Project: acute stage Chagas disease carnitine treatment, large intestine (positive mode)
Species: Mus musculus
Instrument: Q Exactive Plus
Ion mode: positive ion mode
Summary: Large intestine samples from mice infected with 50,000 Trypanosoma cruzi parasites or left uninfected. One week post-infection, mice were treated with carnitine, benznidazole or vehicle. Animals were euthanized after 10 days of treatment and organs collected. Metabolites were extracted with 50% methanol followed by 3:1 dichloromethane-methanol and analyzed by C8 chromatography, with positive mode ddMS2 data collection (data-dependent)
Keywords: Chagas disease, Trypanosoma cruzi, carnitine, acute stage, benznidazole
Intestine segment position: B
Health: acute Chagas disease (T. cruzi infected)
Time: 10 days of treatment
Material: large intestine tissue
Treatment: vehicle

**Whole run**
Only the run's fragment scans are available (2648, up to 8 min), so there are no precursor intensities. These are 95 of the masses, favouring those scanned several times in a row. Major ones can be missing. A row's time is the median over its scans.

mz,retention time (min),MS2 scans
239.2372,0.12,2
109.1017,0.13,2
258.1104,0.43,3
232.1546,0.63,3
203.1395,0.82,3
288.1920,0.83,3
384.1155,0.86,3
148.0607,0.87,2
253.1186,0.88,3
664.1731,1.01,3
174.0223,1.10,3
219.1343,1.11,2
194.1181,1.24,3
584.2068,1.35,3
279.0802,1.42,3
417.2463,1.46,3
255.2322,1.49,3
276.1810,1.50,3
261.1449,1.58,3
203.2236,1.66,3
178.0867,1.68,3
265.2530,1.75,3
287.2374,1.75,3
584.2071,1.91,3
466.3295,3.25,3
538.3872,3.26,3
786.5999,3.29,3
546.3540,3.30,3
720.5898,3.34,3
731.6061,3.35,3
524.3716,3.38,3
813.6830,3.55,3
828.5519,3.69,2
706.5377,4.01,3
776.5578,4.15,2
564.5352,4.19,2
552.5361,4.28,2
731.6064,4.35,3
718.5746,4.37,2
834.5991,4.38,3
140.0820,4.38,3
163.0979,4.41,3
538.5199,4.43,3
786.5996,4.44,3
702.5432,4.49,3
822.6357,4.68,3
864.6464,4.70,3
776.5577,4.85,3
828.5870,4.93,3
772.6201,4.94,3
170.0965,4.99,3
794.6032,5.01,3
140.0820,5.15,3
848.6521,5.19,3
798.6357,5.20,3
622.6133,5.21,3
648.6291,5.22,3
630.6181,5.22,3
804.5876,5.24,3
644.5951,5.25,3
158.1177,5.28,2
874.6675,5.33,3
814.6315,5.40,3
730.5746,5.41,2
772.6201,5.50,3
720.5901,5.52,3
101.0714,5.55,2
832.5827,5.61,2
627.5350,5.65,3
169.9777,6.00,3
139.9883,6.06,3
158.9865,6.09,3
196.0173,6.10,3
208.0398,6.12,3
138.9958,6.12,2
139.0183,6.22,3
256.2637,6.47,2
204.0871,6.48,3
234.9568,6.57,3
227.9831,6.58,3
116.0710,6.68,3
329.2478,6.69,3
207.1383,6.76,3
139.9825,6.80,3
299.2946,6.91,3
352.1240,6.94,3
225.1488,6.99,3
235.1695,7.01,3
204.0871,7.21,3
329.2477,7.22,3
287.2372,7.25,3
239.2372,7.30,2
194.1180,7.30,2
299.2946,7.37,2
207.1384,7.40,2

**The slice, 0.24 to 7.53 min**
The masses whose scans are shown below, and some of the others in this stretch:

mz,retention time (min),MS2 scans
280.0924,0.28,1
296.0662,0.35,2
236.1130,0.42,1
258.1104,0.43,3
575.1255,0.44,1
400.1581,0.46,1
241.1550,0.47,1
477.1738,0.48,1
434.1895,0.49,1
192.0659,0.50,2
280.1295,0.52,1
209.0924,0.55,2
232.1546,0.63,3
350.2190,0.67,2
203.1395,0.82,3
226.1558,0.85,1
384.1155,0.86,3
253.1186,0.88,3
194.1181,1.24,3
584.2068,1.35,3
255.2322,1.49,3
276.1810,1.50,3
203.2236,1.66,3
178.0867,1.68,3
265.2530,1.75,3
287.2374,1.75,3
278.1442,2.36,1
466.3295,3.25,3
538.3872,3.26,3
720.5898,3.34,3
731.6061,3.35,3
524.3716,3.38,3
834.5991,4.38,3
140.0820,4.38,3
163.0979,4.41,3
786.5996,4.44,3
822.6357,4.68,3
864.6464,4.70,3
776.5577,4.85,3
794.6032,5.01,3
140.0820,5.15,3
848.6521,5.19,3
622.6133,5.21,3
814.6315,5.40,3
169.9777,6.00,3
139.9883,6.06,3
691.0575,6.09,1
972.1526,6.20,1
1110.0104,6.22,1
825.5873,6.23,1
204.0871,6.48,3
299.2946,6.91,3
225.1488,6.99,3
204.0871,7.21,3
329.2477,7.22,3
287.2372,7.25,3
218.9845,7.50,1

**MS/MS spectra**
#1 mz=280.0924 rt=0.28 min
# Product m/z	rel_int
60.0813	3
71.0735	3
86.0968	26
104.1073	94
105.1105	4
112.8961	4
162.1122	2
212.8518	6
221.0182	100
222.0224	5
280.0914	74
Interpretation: [M+Na]+, C8H20NO6P, C[N+](C)(C)CCOP(=O)([O-])OCC(O)CO, Glycero-3-phosphocholine [level 2]. Compound class: Lipids and lipid-like molecules > Glycerophospholipids.
Peaks: 60.0813 C3H10N+ protonated trimethylamine; 86.0968 C5H12N+; 104.1073 C5H14NO+ choline; 221.0182 C5H11NaO6P+ (piece *CCOP(=O)([O-])OCC(O)CO); 280.0914 C8H20NNaO6P+ precursor

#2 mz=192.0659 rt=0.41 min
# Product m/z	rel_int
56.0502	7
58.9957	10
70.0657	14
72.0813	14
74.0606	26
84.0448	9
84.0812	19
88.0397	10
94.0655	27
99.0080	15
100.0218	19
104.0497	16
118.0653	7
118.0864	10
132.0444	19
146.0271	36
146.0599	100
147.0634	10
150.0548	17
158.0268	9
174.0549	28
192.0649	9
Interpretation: Ion C10H10NO3+, likely [M+H]+ of C10H9NO3; structure open.
Structure candidates for C10H9NO3 [M+H]+, most likely first: 4-anilino-4-oxobut-2-enoic acid, O=C(O)C=CC(=O)Nc1ccccc1: 41%; none of these: 59%
Peaks: 56.0502 C3H6N+; 84.0448 C4H6NO+; 88.0397 C3H6NO2+; 94.0655 C6H8N+; 99.0080 C4H3O3+; 104.0497 C7H6N+; 118.0653 C8H8N+; 132.0444 C8H6NO+; 146.0599 C9H8NO+; 150.0548 C8H8NO2+; 174.0549 C10H8NO2+; 192.0649 C10H10NO3+ precursor

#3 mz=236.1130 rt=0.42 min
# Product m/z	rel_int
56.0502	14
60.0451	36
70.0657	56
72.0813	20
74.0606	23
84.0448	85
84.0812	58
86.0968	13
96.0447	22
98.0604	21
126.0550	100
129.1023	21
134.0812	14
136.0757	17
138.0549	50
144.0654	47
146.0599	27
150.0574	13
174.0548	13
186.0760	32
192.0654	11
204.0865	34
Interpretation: [M+H]+ of C9H17NO6; a weak lead is Methyl 2-acetamido-2-deoxy-glucopyranoside, COC1OC(CO)C(O)C(O)C1NC(C)=O or something close to it. Class: Organooxygen compounds.
Structure candidates for C9H17NO6 [M+H]+, most likely first: Methyl 2-acetamido-2-deoxy-glucopyranoside, COC1OC(CO)C(O)C(O)C1NC(C)=O: 20%; COC1C(O)C(CO)OC(O)C1NC(C)=O: 3%; none of these: 77%
Peaks: 56.0502 C3H6N+; 60.0451 C2H6NO+; 70.0657 C4H8N+; 72.0813 C4H10N+; 74.0606 C3H8NO+; 84.0448 C4H6NO+; 84.0812 C5H10N+; 86.0968 C5H12N+; 96.0447 C5H6NO+; 98.0604 C5H8NO+; 126.0550 C6H8NO2+; 134.0812 C5H12NO3+; 136.0757 C8H10NO+; 138.0549 C7H8NO2+; 144.0654 C6H10NO3+; 146.0599 C9H8NO+; 186.0760 C8H12NO4+; 204.0865 C8H14NO5+

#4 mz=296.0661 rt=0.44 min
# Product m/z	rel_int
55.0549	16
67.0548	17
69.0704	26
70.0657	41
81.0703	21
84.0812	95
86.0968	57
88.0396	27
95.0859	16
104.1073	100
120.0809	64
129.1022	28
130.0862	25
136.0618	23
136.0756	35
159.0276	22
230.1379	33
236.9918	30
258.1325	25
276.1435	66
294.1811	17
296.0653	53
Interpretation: Elutes with scan 1, and together they fit one molecule, C8H20NO6P, as [M+Na]+ there and [M+K]+ here. Likely Glycero-3-phosphocholine, C[N+](C)(C)CCOP(=O)([O-])OCC(O)CO (C8H20NO6P, [M+K]+). Class: Glycerophospholipids. This ion alone may not settle the call.
Peaks: 55.0549 C4H7+; 67.0548 C5H7+; 69.0704 C5H9+; 70.0657 C4H8N+; 81.0703 C6H9+; 84.0812 C5H10N+; 86.0968 C5H12N+; 88.0396 C3H6NO2+; 95.0859 C7H11+; 104.1073 C5H14NO+ choline; 120.0809 C8H10N+; 130.0862 C6H12NO2+; 136.0756 C8H10NO+; 296.0653 C8H20KNO6P+ precursor

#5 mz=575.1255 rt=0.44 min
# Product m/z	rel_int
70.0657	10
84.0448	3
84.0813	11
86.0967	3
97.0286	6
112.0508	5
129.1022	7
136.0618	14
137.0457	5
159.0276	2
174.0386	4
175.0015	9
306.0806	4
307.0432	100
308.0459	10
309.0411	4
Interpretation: By mass alone: 112.0508 C4H6N3O+, 97.0286 C5H5O2+, 84.0813 C5H10N+, 70.0657 C4H8N+. Tentative formulas, best first: C16H29N6O13P2+, score 0.14.

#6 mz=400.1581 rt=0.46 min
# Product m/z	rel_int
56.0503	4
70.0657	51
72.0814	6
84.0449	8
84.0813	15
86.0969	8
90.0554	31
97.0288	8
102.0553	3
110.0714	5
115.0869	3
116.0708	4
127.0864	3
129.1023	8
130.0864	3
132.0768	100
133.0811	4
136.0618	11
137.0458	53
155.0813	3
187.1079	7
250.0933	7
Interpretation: By mass alone: 110.0714 C5H8N3+, 97.0288 C5H5O2+, 90.0554 C3H8NO2+, 86.0969 C5H12N+, 84.0813 C5H10N+, 84.0449 C4H6NO+, 72.0814 C4H10N+, 70.0657 C4H8N+.

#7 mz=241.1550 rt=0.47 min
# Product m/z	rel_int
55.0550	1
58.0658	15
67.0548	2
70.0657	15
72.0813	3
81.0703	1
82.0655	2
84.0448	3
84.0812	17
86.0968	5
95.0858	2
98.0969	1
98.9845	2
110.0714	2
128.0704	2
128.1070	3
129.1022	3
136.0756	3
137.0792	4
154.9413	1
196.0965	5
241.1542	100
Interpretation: Tentative composition C12H21N2O3+.
Peaks: 55.0550 C4H7+; 58.0658 C3H8N+; 67.0548 C5H7+; 70.0657 C4H8N+; 72.0813 C4H10N+; 81.0703 C6H9+; 82.0655 C5H8N+; 84.0448 C4H6NO+; 84.0812 C5H10N+; 86.0968 C5H12N+; 95.0858 C7H11+; 98.0969 C6H12N+; 128.0704 C6H10NO2+; 128.1070 C7H14NO+; 129.1022 C6H13N2O+; 136.0756 C8H10NO+; 196.0965 C10H14NO3+; 241.1542 C12H21N2O3+ precursor

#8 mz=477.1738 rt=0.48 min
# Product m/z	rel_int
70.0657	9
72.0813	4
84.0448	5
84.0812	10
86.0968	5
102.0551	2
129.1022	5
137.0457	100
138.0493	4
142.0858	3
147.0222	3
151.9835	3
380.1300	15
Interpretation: By mass alone: 86.0968 C5H12N+, 84.0812 C5H10N+, 70.0657 C4H8N+.

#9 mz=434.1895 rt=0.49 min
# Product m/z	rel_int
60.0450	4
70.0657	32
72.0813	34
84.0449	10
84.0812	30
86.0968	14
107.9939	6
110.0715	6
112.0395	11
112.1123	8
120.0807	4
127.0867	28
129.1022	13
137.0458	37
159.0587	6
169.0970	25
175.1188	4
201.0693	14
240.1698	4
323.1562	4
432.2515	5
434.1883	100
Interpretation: Ion C17H32N5O4S2+, likely [M+H]+ of C17H31N5O4S2; structure open. This scan alone may not settle the call.
Peaks: 60.0450 C2H6NO+; 70.0657 C4H8N+; 72.0813 C4H10N+; 84.0449 C4H6NO+; 84.0812 C5H10N+; 86.0968 C5H12N+; 107.9939 C2H6NS2+; 110.0715 C5H8N3+; 112.0395 C5H6NO2+; 112.1123 C7H14N+; 120.0807 C8H10N+; 127.0867 C6H11N2O+; 129.1022 C6H13N2O+; 159.0587 C6H11N2OS+; 169.0970 C8H13N2O2+; 175.1188 C6H15N4O2+; 201.0693 C8H13N2O2S+; 434.1883 C17H32N5O4S2+ precursor

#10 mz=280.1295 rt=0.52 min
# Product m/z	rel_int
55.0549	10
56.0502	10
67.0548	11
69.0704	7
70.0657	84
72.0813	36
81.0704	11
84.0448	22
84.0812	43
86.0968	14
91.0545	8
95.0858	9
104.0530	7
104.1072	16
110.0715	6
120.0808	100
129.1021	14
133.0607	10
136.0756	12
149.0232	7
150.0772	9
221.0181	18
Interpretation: [M+H]+ of C13H17N3O4; a weak lead is Phe-Asn, NC(=O)CC(NC(=O)C(N)Cc1ccccc1)C(=O)O or something close to it. Class: Carboxylic acids and derivatives.
Peaks: 55.0549 C4H7+; 56.0502 C3H6N+; 67.0548 C5H7+; 69.0704 C5H9+; 70.0657 C4H8N+; 72.0813 C4H10N+; 81.0704 C6H9+; 84.0448 C4H6NO+; 84.0812 C5H10N+; 86.0968 C5H12N+; 91.0545 C7H7+; 95.0858 C7H11+; 104.1072 C5H14NO+; 110.0715 C5H8N3+; 120.0808 C8H10N+; 129.1021 C6H13N2O+; 133.0607 C4H9N2O3+; 136.0756 C8H10NO+; 149.0232 C8H5O3+; 150.0772 C5H12NO4+

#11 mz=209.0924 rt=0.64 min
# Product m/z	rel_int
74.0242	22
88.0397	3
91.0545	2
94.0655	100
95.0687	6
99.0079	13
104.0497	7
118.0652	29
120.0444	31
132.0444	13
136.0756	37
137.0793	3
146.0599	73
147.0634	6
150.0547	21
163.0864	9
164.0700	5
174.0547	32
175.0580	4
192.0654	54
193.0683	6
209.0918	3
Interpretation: Kynurenine, C10H12N2O3, [M+H]+, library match (level 2). SMILES Nc1ccccc1C(=O)CC(N)C(=O)O. Belongs to Organic oxygen compounds > Organooxygen compounds.
Peaks: 74.0242 C2H4NO2+; 88.0397 C3H6NO2+; 94.0655 C6H8N+ (piece *c1ccccc1N); 99.0079 C4H3O3+; 104.0497 C7H6N+; 118.0652 C8H8N+; 120.0444 C7H6NO+ (piece *C(=O)c1ccccc1N); 132.0444 C8H6NO+; 136.0756 C8H10NO+ (piece *CC(=O)c1ccccc1N); 146.0599 C9H8NO+; 150.0547 C8H8NO2+; 163.0864 C9H11N2O+; 164.0700 C9H10NO2+; 174.0547 C10H8NO2+; 192.0654 C10H10NO3+; 209.0918 C10H13N2O3+ precursor

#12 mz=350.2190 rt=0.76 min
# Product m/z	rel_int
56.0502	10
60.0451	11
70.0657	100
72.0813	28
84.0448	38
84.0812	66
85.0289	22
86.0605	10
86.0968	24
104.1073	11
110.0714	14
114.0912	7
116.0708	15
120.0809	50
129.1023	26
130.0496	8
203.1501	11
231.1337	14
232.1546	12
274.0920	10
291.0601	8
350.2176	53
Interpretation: Ion C17H28N5O3+, likely [M+H]+ of C17H27N5O3; structure open. Class: Carboxylic acids and derivatives.
Structure candidates for C17H27N5O3 [M+H]+, most likely first: CN(C)C(=N)NCCCC(NC(=O)C(N)Cc1ccccc1)C(=O)O (in silico): 11%; CN(C)C(=N)NCCCC(N)C(=O)NC(Cc1ccccc1)C(=O)O (in silico): 8%; none of these: 81%
Peaks: 56.0502 C3H6N+; 60.0451 C2H6NO+; 70.0657 C4H8N+; 72.0813 C4H10N+; 84.0448 C4H6NO+; 84.0812 C5H10N+; 85.0289 C4H5O2+; 86.0605 C4H8NO+; 86.0968 C5H12N+; 104.1073 C5H14NO+; 110.0714 C5H8N3+; 114.0912 C6H12NO+; 116.0708 C5H10NO2+; 120.0809 C8H10N+; 129.1023 C6H13N2O+; 130.0496 C5H8NO3+; 203.1501 C8H19N4O2+; 350.2176 C17H28N5O3+ precursor

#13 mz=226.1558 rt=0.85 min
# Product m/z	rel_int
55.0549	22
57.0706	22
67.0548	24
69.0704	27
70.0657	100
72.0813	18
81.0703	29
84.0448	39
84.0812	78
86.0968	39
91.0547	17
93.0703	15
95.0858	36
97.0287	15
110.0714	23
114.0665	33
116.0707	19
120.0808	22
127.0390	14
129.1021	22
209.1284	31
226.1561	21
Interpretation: Tentative composition C11H20N3O2+. This spectrum alone may not be enough to confirm it.
Peaks: 55.0549 C4H7+; 57.0706 C4H9+; 67.0548 C5H7+; 69.0704 C5H9+; 70.0657 C4H8N+; 72.0813 C4H10N+; 81.0703 C6H9+; 84.0448 C4H6NO+; 84.0812 C5H10N+; 86.0968 C5H12N+; 91.0547 C7H7+; 93.0703 C7H9+; 95.0858 C7H11+; 97.0287 C5H5O2+; 110.0714 C5H8N3+; 114.0665 C4H8N3O+; 116.0707 C5H10NO2+; 120.0808 C8H10N+; 129.1021 C6H13N2O+; 209.1284 C11H17N2O2+; 226.1561 C11H20N3O2+ precursor

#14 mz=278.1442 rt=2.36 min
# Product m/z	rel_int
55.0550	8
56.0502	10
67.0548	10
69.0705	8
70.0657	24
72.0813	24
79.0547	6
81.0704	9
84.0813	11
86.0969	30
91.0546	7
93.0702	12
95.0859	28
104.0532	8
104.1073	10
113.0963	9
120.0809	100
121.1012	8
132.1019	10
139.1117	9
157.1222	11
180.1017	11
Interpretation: By mass alone: 113.0963 C7H13O+, 104.1073 C5H14NO+, 95.0859 C7H11+, 93.0702 C7H9+, 91.0546 C7H7+, 86.0969 C5H12N+, 84.0813 C5H10N+, 81.0704 C6H9+, 79.0547 C6H7+, 72.0813 C4H10N+, 70.0657 C4H8N+, 69.0705 C5H9+, 67.0548 C5H7+, 56.0502 C3H6N+, 55.0550 C4H7+.

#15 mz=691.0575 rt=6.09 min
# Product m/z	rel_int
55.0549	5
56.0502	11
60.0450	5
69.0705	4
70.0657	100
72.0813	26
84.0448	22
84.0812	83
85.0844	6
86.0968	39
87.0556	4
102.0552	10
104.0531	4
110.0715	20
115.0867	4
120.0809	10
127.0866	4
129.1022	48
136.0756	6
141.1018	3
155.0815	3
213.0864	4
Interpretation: By mass alone: 120.0809 C8H10N+, 110.0715 C5H8N3+, 102.0552 C4H8NO2+, 86.0968 C5H12N+, 84.0812 C5H10N+, 84.0448 C4H6NO+, 72.0813 C4H10N+, 70.0657 C4H8N+, 56.0502 C3H6N+, 55.0549 C4H7+.

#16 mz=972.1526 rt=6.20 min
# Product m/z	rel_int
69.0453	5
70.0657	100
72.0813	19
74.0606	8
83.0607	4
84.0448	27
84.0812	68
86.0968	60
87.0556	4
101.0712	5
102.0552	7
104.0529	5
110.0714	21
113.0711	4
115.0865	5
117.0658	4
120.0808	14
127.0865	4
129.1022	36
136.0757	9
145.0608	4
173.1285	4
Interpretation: By mass alone: 120.0808 C8H10N+, 115.0865 C5H11N2O+, 110.0714 C5H8N3+, 102.0552 C4H8NO2+, 86.0968 C5H12N+, 84.0812 C5H10N+, 84.0448 C4H6NO+, 74.0606 C3H8NO+, 72.0813 C4H10N+, 70.0657 C4H8N+.

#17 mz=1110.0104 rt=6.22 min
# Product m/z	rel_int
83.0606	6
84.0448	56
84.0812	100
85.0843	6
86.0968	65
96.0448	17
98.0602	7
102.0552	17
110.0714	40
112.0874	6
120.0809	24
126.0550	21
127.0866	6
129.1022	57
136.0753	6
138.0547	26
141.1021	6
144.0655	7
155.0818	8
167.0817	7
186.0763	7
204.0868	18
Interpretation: By mass alone: 155.0818 C7H11N2O2+, 144.0655 C6H10NO3+, 120.0809 C8H10N+, 110.0714 C5H8N3+, 102.0552 C4H8NO2+, 98.0602 C5H8NO+, 96.0448 C5H6NO+, 86.0968 C5H12N+, 84.0812 C5H10N+, 84.0448 C4H6NO+, 83.0606 C4H7N2+.

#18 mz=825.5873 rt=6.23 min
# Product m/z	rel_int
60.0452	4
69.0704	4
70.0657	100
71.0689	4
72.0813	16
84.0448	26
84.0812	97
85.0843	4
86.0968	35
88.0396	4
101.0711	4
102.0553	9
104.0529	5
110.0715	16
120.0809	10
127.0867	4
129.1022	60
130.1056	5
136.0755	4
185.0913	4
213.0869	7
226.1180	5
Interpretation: By mass alone: 120.0809 C8H10N+, 110.0715 C5H8N3+, 102.0553 C4H8NO2+, 86.0968 C5H12N+, 84.0812 C5H10N+, 84.0448 C4H6NO+, 72.0813 C4H10N+, 70.0657 C4H8N+.

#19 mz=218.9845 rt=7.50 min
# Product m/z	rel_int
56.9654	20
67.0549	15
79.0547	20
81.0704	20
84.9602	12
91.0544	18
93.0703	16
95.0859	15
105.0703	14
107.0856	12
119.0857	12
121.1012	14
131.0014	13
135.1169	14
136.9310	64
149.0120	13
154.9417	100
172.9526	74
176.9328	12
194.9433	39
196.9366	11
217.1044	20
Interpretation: Likely inorganic or metal-containing ion. This scan alone may not settle the call.

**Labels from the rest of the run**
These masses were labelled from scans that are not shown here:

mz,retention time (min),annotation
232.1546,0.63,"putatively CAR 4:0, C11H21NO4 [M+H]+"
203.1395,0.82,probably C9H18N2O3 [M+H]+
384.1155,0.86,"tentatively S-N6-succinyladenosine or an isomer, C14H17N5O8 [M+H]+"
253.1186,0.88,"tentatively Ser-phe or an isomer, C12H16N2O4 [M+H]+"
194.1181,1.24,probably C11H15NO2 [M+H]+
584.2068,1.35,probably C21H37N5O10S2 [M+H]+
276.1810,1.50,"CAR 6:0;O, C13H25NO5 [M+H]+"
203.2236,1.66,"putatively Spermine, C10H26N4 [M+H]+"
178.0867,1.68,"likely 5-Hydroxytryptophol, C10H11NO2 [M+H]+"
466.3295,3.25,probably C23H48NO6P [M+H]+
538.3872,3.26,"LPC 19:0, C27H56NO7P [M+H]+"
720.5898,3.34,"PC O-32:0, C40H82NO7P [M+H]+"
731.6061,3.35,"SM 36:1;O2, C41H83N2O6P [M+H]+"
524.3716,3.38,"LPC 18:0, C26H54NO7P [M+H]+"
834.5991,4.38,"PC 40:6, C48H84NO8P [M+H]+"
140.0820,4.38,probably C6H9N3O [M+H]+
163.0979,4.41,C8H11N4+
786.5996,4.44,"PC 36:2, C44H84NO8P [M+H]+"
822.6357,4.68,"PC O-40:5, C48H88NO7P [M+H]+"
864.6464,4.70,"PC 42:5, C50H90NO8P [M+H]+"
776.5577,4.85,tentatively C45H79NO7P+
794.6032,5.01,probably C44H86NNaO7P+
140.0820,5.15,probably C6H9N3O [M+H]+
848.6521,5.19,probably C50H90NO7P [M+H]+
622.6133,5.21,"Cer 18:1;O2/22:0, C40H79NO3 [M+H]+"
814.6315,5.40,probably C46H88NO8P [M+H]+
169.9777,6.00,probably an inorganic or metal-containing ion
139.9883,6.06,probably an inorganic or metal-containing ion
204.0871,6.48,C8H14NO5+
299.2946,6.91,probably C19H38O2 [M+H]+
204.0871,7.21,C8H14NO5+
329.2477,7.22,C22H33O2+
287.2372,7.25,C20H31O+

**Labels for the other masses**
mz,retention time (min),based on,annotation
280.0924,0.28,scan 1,"putatively Glycero-3-phosphocholine, C8H20NO6P [M+Na]+"
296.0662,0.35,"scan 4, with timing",probably [M+K]+ of the molecule that gives 280.0924 (putatively Glycero-3-phosphocholine)
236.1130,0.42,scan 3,"tentatively Methyl 2-acetamido-2-deoxy-glucopyranoside or an isomer, C9H17NO6 [M+H]+"
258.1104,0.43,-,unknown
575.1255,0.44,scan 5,unknown
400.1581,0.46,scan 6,unknown
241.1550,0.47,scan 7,tentatively C12H21N2O3+
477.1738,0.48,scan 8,unknown
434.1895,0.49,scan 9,probably C17H31N5O4S2 [M+H]+
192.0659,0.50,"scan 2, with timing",probably [M+H-NH3]+ of the molecule that gives 209.0924 (putatively Kynurenine)
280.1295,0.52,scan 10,"tentatively Phe-Asn or an isomer, C13H17N3O4 [M+H]+"
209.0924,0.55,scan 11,"putatively Kynurenine, C10H12N2O3 [M+H]+"
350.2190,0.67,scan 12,probably C17H27N5O3 [M+H]+
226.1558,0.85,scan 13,tentatively C11H20N3O2+
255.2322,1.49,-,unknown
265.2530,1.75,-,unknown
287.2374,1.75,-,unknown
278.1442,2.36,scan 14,unknown
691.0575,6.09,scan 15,unknown
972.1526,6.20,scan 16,unknown
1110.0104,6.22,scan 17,unknown
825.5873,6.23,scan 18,unknown
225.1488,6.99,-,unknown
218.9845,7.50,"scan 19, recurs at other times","probably an inorganic or metal-containing ion (perhaps background, or a peak's tail)"

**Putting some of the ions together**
- At 0.28 min, 2 masses probably come from one molecule, putatively Glycero-3-phosphocholine (C8H20NO6P): 280.0924 [M+Na]+ and 296.0662 [M+K]+.
- At 0.55 min, 2 masses probably come from one molecule, putatively Kynurenine (C10H12N2O3): 209.0924 [M+H]+ and 192.0659 [M+H-NH3]+.